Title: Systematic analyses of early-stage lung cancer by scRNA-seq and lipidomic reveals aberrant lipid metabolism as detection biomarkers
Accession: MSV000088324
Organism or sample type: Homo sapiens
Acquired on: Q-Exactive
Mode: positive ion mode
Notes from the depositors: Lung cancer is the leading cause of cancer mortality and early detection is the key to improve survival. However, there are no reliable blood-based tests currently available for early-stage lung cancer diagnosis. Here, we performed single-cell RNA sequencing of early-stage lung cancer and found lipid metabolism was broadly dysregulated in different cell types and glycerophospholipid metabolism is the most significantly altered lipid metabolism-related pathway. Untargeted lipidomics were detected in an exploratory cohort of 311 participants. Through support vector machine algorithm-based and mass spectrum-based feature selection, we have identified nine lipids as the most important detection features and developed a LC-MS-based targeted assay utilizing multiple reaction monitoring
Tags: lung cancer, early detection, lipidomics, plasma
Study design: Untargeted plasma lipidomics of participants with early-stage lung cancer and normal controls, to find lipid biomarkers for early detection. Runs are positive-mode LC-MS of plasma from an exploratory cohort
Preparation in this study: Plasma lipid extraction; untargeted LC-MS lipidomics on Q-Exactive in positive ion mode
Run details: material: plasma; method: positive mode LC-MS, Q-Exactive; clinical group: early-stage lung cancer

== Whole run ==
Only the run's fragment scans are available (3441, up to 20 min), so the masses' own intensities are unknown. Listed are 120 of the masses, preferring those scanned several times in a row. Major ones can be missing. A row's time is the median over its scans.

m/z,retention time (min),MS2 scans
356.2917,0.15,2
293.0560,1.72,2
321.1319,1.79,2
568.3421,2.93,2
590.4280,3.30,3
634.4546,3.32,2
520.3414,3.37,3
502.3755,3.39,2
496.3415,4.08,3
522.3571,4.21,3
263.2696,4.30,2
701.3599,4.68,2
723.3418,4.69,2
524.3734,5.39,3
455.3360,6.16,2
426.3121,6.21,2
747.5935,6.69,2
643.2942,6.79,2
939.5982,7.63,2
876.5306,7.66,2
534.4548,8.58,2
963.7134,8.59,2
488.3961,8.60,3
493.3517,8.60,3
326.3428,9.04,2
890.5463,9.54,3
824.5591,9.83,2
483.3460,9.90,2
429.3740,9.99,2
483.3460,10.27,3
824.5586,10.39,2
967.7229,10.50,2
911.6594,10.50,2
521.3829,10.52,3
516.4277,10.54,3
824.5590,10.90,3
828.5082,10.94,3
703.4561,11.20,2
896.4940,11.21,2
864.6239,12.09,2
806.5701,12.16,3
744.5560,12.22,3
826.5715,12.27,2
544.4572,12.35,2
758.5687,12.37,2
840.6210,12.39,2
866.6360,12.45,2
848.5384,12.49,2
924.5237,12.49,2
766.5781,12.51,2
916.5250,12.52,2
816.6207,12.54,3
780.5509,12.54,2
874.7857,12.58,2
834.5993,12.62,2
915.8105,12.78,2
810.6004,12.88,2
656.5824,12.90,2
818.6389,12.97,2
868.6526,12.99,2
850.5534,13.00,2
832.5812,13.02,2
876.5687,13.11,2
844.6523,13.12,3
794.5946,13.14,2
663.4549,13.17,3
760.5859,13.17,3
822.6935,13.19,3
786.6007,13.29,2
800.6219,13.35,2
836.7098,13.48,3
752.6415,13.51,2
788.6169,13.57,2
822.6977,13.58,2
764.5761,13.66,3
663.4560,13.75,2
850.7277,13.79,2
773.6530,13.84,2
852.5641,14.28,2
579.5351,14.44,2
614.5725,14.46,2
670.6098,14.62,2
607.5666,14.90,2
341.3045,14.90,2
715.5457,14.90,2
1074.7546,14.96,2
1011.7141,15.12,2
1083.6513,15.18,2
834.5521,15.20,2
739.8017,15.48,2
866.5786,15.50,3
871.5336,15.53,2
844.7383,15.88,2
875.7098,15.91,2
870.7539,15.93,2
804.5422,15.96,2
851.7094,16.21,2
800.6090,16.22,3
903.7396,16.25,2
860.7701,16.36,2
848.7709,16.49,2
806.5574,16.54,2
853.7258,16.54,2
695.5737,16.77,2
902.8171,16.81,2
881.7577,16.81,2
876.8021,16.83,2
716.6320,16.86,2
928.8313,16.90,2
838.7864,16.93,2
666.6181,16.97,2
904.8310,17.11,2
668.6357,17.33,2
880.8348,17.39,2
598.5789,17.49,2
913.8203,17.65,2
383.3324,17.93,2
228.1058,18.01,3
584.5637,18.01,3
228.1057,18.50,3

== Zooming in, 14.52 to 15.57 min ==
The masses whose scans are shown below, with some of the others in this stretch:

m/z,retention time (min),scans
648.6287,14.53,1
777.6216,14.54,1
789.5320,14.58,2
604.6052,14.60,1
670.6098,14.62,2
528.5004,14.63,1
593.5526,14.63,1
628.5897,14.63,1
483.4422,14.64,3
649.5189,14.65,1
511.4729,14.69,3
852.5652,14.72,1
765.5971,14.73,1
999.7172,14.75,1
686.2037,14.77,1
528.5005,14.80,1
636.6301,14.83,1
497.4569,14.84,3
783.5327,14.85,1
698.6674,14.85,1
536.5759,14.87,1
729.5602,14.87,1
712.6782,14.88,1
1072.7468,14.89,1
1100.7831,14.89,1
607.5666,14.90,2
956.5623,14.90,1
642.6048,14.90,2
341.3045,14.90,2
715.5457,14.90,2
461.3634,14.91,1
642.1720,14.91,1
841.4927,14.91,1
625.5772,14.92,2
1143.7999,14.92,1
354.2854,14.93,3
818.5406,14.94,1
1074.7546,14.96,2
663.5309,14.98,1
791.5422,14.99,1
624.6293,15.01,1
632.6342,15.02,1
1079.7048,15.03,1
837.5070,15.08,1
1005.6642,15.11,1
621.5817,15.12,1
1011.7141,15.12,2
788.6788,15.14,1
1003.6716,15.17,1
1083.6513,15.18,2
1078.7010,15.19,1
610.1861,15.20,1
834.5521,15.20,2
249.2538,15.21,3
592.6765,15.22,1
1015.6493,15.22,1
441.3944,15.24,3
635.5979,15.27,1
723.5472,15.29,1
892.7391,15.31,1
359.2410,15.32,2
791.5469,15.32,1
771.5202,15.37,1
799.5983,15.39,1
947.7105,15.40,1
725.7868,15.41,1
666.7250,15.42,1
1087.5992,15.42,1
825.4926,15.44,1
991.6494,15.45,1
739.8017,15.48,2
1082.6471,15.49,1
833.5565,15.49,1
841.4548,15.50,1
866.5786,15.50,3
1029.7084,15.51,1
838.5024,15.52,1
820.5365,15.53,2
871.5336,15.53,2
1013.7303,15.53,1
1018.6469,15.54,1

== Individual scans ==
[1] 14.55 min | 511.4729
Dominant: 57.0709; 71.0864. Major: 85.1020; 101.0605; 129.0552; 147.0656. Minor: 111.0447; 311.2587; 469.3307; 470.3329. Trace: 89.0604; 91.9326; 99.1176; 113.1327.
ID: Ion formula C32H63O4+; adduct and structure open. Class: Fatty Acyls.
Assigned peaks: 57.0709 = C4H9+; 71.0864 = C5H11+; 85.1020 = C6H13+; 99.1176 = C7H15+; 101.0605 = C5H9O2+; 111.0447 = C6H7O2+; 113.1327 = C8H17+; 129.0552 = C6H9O3+; 147.0656 = C6H11O4+; 311.2587 = C19H35O3+

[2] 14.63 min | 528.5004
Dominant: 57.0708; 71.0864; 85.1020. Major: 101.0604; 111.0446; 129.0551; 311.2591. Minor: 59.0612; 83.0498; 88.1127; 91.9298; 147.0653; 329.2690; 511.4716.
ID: Ion formula C32H66NO4+; adduct and structure open. Class: Fatty Acyls.
Assigned peaks: 57.0708 = C4H9+; 71.0864 = C5H11+; 83.0498 = C5H7O+; 85.1020 = C6H13+; 101.0604 = C5H9O2+; 111.0446 = C6H7O2+; 129.0551 = C6H9O3+; 147.0653 = C6H11O4+; 329.2690 = C19H37O4+; 511.4716 = C32H63O4+

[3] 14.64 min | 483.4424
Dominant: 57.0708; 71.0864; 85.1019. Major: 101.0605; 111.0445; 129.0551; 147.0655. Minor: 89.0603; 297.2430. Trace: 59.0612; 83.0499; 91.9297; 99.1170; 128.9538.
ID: Ion C30H59O4+, likely [M+H]+ of C30H58O4; structure open. Class: Fatty Acyls.
Assigned peaks: 57.0708 = C4H9+; 71.0864 = C5H11+; 83.0499 = C5H7O+; 85.1019 = C6H13+; 99.1170 = C7H15+; 101.0605 = C5H9O2+; 111.0445 = C6H7O2+; 129.0551 = C6H9O3+; 147.0655 = C6H11O4+; 297.2430 = C18H33O3+
Ranked candidates for C30H58O4 [M+H]+: 0.24 bis(10-methylundecyl) hexanedioate, CC(C)CCCCCCCCCOC(=O)CCCCC(=O)OCCCCCCCCCC(C)C; 0.09 didodecyl hexanedioate, CCCCCCCCCCCCOC(=O)CCCCC(=O)OCCCCCCCCCCCC; 0.05 bis(2-ethyldecyl) hexanedioate, CCCCCCCCC(CC)COC(=O)CCCCC(=O)OCC(CC)CCCCCCCC; 0.04 bis(2-butyloctyl) hexanedioate, CCCCCCC(CCCC)COC(=O)CCCCC(=O)OCC(CCCC)CCCCCC; 0.58 something else

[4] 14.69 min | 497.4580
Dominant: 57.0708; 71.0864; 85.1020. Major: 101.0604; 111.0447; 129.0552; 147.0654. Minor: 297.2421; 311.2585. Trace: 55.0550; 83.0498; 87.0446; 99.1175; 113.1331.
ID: Ion formula C31H61O4+; adduct and structure open. Class: Fatty Acyls.
Assigned peaks: 55.0550 = C4H7+; 57.0708 = C4H9+; 71.0864 = C5H11+; 83.0498 = C5H7O+; 85.1020 = C6H13+; 87.0446 = C4H7O2+; 99.1175 = C7H15+; 101.0604 = C5H9O2+; 111.0447 = C6H7O2+; 129.0552 = C6H9O3+; 147.0654 = C6H11O4+; 297.2421 = C18H33O3+; 311.2585 = C19H35O3+

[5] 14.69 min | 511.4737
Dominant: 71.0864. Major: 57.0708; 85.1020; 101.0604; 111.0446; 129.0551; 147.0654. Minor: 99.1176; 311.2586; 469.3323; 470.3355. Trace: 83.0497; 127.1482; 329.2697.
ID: Ion formula C32H63O4+; adduct and structure open. Class: Fatty Acyls.
Assigned peaks: 57.0708 = C4H9+; 71.0864 = C5H11+; 83.0497 = C5H7O+; 85.1020 = C6H13+; 99.1176 = C7H15+; 101.0604 = C5H9O2+; 111.0446 = C6H7O2+; 127.1482 = C9H19+; 129.0551 = C6H9O3+; 147.0654 = C6H11O4+; 311.2586 = C19H35O3+; 329.2697 = C19H37O4+

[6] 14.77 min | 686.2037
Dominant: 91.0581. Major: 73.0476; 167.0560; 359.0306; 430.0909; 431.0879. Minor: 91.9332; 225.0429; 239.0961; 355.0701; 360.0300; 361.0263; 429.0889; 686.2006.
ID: Likely siloxane background ion.

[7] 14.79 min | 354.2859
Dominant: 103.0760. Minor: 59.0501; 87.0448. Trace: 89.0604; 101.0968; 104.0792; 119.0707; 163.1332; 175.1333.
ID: Ion C17H40NO6+, likely [M+NH4]+ of C17H36O6; structure open. Class: Organooxygen compounds.
Assigned peaks: 59.0501 = C3H7O+; 87.0448 = C4H7O2+; 103.0760 = C5H11O2+; 175.1333 = C9H19O3+
Ranked candidates for C17H36O6 [M+NH4]+: 0.42 CCCCOCCOCCOCOCCOCCOCCCC; 0.58 something else

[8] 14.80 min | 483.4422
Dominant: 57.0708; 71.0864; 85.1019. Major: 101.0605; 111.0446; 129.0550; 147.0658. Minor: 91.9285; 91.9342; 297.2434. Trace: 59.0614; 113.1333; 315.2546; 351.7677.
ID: Ion C30H59O4+, likely [M+H]+ of C30H58O4; structure open. Class: Fatty Acyls.
Assigned peaks: 57.0708 = C4H9+; 71.0864 = C5H11+; 85.1019 = C6H13+; 101.0605 = C5H9O2+; 111.0446 = C6H7O2+; 113.1333 = C8H17+; 129.0550 = C6H9O3+; 147.0658 = C6H11O4+; 297.2434 = C18H33O3+; 315.2546 = C18H35O4+
Ranked candidates for C30H58O4 [M+H]+: 0.24 bis(10-methylundecyl) hexanedioate, CC(C)CCCCCCCCCOC(=O)CCCCC(=O)OCCCCCCCCCC(C)C; 0.09 didodecyl hexanedioate, CCCCCCCCCCCCOC(=O)CCCCC(=O)OCCCCCCCCCCCC; 0.05 bis(2-ethyldecyl) hexanedioate, CCCCCCCCC(CC)COC(=O)CCCCC(=O)OCC(CC)CCCCCCCC; 0.04 bis(2-butyloctyl) hexanedioate, CCCCCCC(CCCC)COC(=O)CCCCC(=O)OCC(CCCC)CCCCCC; 0.58 something else

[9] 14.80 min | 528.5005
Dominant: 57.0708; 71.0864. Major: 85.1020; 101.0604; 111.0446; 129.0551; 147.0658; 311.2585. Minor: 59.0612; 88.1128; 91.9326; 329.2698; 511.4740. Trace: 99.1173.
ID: Ion formula C32H66NO4+; adduct and structure open. Class: Fatty Acyls.
Assigned peaks: 57.0708 = C4H9+; 71.0864 = C5H11+; 85.1020 = C6H13+; 99.1173 = C7H15+; 101.0604 = C5H9O2+; 111.0446 = C6H7O2+; 129.0551 = C6H9O3+; 147.0658 = C6H11O4+; 329.2698 = C19H37O4+; 511.4740 = C32H63O4+

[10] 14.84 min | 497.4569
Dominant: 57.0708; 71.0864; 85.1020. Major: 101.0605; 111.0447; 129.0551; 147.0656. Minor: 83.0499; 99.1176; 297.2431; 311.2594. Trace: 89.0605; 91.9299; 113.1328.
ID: Ion formula C31H61O4+; adduct and structure open. Class: Fatty Acyls.
Assigned peaks: 57.0708 = C4H9+; 71.0864 = C5H11+; 83.0499 = C5H7O+; 85.1020 = C6H13+; 99.1176 = C7H15+; 101.0605 = C5H9O2+; 111.0447 = C6H7O2+; 113.1328 = C8H17+; 129.0551 = C6H9O3+; 147.0656 = C6H11O4+; 297.2431 = C18H33O3+; 311.2594 = C19H35O3+

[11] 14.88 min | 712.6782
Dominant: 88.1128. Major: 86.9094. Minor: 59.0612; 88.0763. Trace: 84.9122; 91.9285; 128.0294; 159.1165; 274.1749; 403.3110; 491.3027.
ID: Ion formula probably C44H90NO5+. A better scan would help confirm this.

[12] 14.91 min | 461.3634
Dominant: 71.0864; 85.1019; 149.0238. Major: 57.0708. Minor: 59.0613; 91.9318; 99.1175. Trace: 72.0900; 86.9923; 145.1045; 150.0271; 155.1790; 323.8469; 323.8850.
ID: Tentatively CC(C)CCCCCCCCOC(=O)c1ccccc1C(=O)OCCCCCCCC(C)C or a related isomer (C29H48O4, [M+H]+). Class: Benzene and substituted derivatives.
Assigned peaks: 57.0708 = C4H9+; 71.0864 = C5H11+; 85.1019 = C6H13+; 99.1175 = C7H15+; 149.0238 = C8H5O3+
Ranked candidates for C29H48O4 [M+H]+: 0.11 CC(C)CCCCCCCCOC(=O)c1ccccc1C(=O)OCCCCCCCC(C)C; 0.08 1-O-decyl 2-O-undecyl benzene-1,2-dicarboxylate, CCCCCCCCCCCOC(=O)c1ccccc1C(=O)OCCCCCCCCCC; 0.05 CC(C)CCCCCCCCCCOC(=O)c1ccccc1C(=O)OCCCCCC(C)C; 0.04 1-O-decyl 2-O-(9-methyldecyl) benzene-1,2-dicarboxylate, CCCCCCCCCCOC(=O)c1ccccc1C(=O)OCCCCCCCCC(C)C; 0.03 2-O-(8-methylnonyl) 1-O-undecyl benzene-1,2-dicarboxylate, CCCCCCCCCCCOC(=O)c1ccccc1C(=O)OCCCCCCCC(C)C; 0.69 something else

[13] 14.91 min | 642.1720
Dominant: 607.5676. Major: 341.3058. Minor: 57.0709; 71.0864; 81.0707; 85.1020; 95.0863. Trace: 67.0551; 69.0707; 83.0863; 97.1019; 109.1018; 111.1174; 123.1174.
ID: Fragments with one fitting formula: 109.1018 C8H13+, 97.1019 C7H13+, 95.0863 C7H11+, 85.1020 C6H13+, 83.0863 C6H11+, 81.0707 C6H9+, 71.0864 C5H11+, 69.0707 C5H9+, 67.0551 C5H7+, 57.0709 C4H9+.

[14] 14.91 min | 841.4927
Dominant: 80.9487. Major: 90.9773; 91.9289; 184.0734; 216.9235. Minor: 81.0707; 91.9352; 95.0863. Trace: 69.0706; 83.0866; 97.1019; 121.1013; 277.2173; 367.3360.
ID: Fragments with one fitting formula: 97.1019 C7H13+, 95.0863 C7H11+, 83.0866 C6H11+, 81.0707 C6H9+, 69.0706 C5H9+.

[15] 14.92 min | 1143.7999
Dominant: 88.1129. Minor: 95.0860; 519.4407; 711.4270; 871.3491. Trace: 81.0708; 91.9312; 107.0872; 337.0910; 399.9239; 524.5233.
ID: Fragments with one fitting formula: 95.0860 C7H11+, 88.1129 C5H14N+.

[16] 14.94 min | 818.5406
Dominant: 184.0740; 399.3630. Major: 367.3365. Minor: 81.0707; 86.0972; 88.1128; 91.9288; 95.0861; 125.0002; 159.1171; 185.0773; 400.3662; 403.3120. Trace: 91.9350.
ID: A weak lead: PC 38:8;O, C46H76NO9P, [M+H]+. A better scan would help confirm this.
Assigned peaks: 81.0707 = C6H9+; 86.0972 = C5H12N+; 88.1128 = C5H14N+; 95.0861 = C7H11+; 125.0002 = C2H6O4P+; 159.1171 = C12H15+; 184.0740 = C5H15NO4P+; 367.3365 = C27H43+; 399.3630 = C28H47O+

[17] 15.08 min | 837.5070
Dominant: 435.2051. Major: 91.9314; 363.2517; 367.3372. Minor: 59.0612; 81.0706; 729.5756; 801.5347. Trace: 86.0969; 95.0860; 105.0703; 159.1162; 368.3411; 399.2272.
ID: Neutral losses: HCl to 801.5347. Fragments with one fitting formula: 105.0703 C8H9+, 95.0860 C7H11+, 86.0969 C5H12N+, 81.0706 C6H9+, 59.0612 C2H7N2+.

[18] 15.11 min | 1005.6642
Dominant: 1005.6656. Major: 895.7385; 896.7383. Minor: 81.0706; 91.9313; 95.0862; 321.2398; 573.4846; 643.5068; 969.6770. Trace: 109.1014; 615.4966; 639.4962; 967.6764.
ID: Fragments with one fitting formula: 109.1014 C8H13+, 95.0862 C7H11+, 81.0706 C6H9+.

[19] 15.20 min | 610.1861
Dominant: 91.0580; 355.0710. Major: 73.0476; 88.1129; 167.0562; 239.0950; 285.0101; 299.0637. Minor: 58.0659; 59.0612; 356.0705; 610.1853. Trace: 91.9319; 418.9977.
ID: Likely siloxane background ion.

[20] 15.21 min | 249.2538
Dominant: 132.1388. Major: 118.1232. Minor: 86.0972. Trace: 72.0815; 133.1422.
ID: Fragments with one fitting formula: 132.1388 C7H18NO+, 118.1232 C6H16NO+.

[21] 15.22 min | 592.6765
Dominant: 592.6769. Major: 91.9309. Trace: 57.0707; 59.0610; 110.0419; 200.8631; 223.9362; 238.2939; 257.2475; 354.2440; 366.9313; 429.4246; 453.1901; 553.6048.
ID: Fragments with one fitting formula: 59.0610 C2H7N2+, 57.0707 C4H9+.

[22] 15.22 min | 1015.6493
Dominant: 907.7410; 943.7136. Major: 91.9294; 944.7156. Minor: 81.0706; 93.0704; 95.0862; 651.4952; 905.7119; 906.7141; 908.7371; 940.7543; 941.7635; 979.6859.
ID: Fragments with one fitting formula: 95.0862 C7H11+, 93.0704 C7H9+, 81.0706 C6H9+.

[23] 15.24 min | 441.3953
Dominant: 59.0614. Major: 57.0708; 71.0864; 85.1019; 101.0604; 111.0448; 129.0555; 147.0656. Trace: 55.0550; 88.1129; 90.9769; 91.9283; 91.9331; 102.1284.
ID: Ion C27H53O4+, likely [M+H]+ of C27H52O4; structure open. Class: Fatty Acyls.
Assigned peaks: 55.0550 = C4H7+; 57.0708 = C4H9+; 71.0864 = C5H11+; 85.1019 = C6H13+; 101.0604 = C5H9O2+; 111.0448 = C6H7O2+; 129.0555 = C6H9O3+; 147.0656 = C6H11O4+
Ranked candidates for C27H52O4 [M+H]+: 0.14 CCCCCCCCCCCCCOC(=O)CCCCC(=O)OCCCCCCCC (in silico); 0.86 something else

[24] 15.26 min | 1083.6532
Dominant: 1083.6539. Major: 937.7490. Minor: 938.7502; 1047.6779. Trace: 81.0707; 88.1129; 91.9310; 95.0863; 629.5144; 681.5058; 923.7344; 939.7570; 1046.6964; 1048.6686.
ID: Neutral losses: HCl to 1047.6779. Fragments with one fitting formula: 95.0863 C7H11+, 88.1129 C5H14N+, 81.0707 C6H9+.

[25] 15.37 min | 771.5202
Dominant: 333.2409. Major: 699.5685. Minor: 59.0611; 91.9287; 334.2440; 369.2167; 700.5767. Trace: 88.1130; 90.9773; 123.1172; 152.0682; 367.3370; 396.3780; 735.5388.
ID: Fragments with one fitting formula: 123.1172 C9H15+, 88.1130 C5H14N+, 59.0611 C2H7N2+.

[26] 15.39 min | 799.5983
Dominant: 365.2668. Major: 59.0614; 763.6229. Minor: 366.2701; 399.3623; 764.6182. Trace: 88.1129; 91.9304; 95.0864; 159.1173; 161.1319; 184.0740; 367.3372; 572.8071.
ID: Ion formula probably C44H84N2O8P+. Another ion of the same compound would help confirm this.

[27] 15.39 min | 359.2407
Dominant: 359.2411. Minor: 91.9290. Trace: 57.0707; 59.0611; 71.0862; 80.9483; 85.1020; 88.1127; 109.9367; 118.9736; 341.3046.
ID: Ion formula C17H36NaO6+; adduct and structure open. Another ion of the same compound would help confirm this.

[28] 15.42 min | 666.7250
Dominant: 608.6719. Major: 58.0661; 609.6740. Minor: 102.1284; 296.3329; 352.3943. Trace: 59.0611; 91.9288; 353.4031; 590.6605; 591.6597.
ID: Fragments with one fitting formula: 102.1284 C6H16N+, 58.0661 C3H8N+.

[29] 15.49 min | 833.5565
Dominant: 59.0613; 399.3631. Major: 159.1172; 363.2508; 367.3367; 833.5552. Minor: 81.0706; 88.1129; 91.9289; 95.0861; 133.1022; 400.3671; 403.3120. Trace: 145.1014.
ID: Fragments with one fitting formula: 133.1022 C10H13+, 95.0861 C7H11+, 88.1129 C5H14N+, 81.0706 C6H9+, 59.0613 C2H7N2+.

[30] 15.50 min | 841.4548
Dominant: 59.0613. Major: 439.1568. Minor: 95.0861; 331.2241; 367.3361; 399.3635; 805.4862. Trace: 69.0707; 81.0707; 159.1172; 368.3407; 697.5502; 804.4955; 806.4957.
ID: Fragments with one fitting formula: 95.0861 C7H11+, 81.0707 C6H9+, 69.0707 C5H9+, 59.0613 C2H7N2+.

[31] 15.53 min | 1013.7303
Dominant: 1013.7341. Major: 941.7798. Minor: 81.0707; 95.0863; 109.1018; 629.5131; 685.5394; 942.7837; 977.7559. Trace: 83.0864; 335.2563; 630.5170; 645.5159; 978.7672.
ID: Neutral losses: HCl to 977.7559. Fragments with one fitting formula: 109.1018 C8H13+, 95.0863 C7H11+, 83.0864 C6H11+, 81.0707 C6H9+.

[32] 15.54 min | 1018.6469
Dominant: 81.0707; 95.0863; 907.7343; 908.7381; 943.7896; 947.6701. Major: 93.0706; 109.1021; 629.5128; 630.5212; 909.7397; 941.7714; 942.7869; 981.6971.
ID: Fragments with one fitting formula: 109.1021 C8H13+, 95.0863 C7H11+, 93.0706 C7H9+, 81.0707 C6H9+.

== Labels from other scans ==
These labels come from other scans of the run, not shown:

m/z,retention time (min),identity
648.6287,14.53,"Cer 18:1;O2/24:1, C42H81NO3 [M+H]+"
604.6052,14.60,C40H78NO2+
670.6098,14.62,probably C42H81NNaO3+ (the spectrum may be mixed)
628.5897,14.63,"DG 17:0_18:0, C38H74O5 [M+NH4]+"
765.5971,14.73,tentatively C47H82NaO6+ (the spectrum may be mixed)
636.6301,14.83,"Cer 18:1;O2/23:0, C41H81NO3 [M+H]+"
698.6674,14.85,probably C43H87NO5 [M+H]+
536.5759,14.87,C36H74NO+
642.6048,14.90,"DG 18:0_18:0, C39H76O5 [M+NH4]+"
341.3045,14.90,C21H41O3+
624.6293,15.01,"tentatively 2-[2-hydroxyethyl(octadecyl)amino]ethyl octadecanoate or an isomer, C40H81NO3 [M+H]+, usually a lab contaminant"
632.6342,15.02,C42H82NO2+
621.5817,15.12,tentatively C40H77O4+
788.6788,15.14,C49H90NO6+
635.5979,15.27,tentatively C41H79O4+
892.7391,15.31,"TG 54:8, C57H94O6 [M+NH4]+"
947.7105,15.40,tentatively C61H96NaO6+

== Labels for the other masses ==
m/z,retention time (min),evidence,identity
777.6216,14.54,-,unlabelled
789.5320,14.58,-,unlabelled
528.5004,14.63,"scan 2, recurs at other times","C32H66NO4+ (perhaps background, or a peak's tail)"
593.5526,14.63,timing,probably [M+H-H2O]+ of the molecule that gives 628.5897 (DG 17:0_18:0)
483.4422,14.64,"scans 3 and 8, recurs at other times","probably C30H58O4 [M+H]+ (perhaps background, or a peak's tail)"
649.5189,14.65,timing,probably [M+K]+ of the molecule that gives 628.5897 (DG 17:0_18:0)
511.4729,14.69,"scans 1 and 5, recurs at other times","C32H63O4+ (perhaps background, or a peak's tail)"
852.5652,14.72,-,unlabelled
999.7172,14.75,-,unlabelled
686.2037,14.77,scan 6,probably a siloxane background ion
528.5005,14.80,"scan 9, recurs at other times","C32H66NO4+ (perhaps background, or a peak's tail)"
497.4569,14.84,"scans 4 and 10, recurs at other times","C31H61O4+ (perhaps background, or a peak's tail)"
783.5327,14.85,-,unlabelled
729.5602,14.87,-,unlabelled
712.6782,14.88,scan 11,tentatively C44H90NO5+
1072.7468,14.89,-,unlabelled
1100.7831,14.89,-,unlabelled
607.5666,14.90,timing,probably [M+H-H2O]+ of the molecule that gives 642.6048 (DG 18:0_18:0)
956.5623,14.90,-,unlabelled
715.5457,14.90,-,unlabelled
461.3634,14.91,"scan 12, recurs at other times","tentatively CC(C)CCCCCCCCOC(=O)c1ccccc1C(=O)OCCCCCCCC(C)C or an isomer, C29H48O4 [M+H]+, usually a lab contaminant (perhaps background, or a peak's tail)"
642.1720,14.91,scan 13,unlabelled
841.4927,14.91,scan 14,unlabelled
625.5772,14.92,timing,probably [M+H]+ of the molecule that gives 642.6048 (DG 18:0_18:0)
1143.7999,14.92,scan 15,unlabelled
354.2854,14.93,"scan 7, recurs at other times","probably C17H36O6 [M+NH4]+ (perhaps background, or a peak's tail)"
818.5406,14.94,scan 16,"tentatively PC 38:8;O, C46H76NO9P [M+H]+"
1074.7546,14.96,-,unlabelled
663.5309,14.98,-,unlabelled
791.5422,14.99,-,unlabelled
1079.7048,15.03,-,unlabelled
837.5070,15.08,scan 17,unlabelled
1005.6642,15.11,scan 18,unlabelled
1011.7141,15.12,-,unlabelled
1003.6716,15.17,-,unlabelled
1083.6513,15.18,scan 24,unlabelled
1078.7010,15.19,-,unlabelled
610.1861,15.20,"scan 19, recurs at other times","probably a siloxane background ion (perhaps background, or a peak's tail)"
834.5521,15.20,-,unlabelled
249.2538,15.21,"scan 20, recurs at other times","unlabelled (perhaps background, or a peak's tail)"
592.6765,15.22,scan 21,unlabelled
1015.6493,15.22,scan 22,unlabelled
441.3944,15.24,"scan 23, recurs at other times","probably C27H52O4 [M+H]+ (perhaps background, or a peak's tail)"
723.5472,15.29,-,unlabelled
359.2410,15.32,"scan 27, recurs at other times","probably C17H36NaO6+ (perhaps background, or a peak's tail)"
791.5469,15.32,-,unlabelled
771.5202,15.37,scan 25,unlabelled
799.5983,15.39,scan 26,tentatively C44H84N2O8P+
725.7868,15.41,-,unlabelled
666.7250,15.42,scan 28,unlabelled
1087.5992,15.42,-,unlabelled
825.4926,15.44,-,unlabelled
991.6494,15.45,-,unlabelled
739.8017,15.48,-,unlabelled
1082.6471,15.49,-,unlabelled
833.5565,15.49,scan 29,unlabelled
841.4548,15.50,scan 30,unlabelled
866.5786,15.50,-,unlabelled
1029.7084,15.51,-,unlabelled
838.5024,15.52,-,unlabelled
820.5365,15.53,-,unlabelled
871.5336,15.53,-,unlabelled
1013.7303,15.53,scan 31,unlabelled
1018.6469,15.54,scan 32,unlabelled

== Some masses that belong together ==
- At 14.63 min, 3 masses probably come from one molecule, DG 17:0_18:0 (C38H74O5): 628.5897 [M+NH4]+, 649.5189 [M+K]+ and 593.5526 [M+H-H2O]+.
- At 14.90 min, 3 masses probably come from one molecule, DG 18:0_18:0 (C39H76O5): 642.6048 [M+NH4]+, 625.5772 [M+H]+ and 607.5666 [M+H-H2O]+.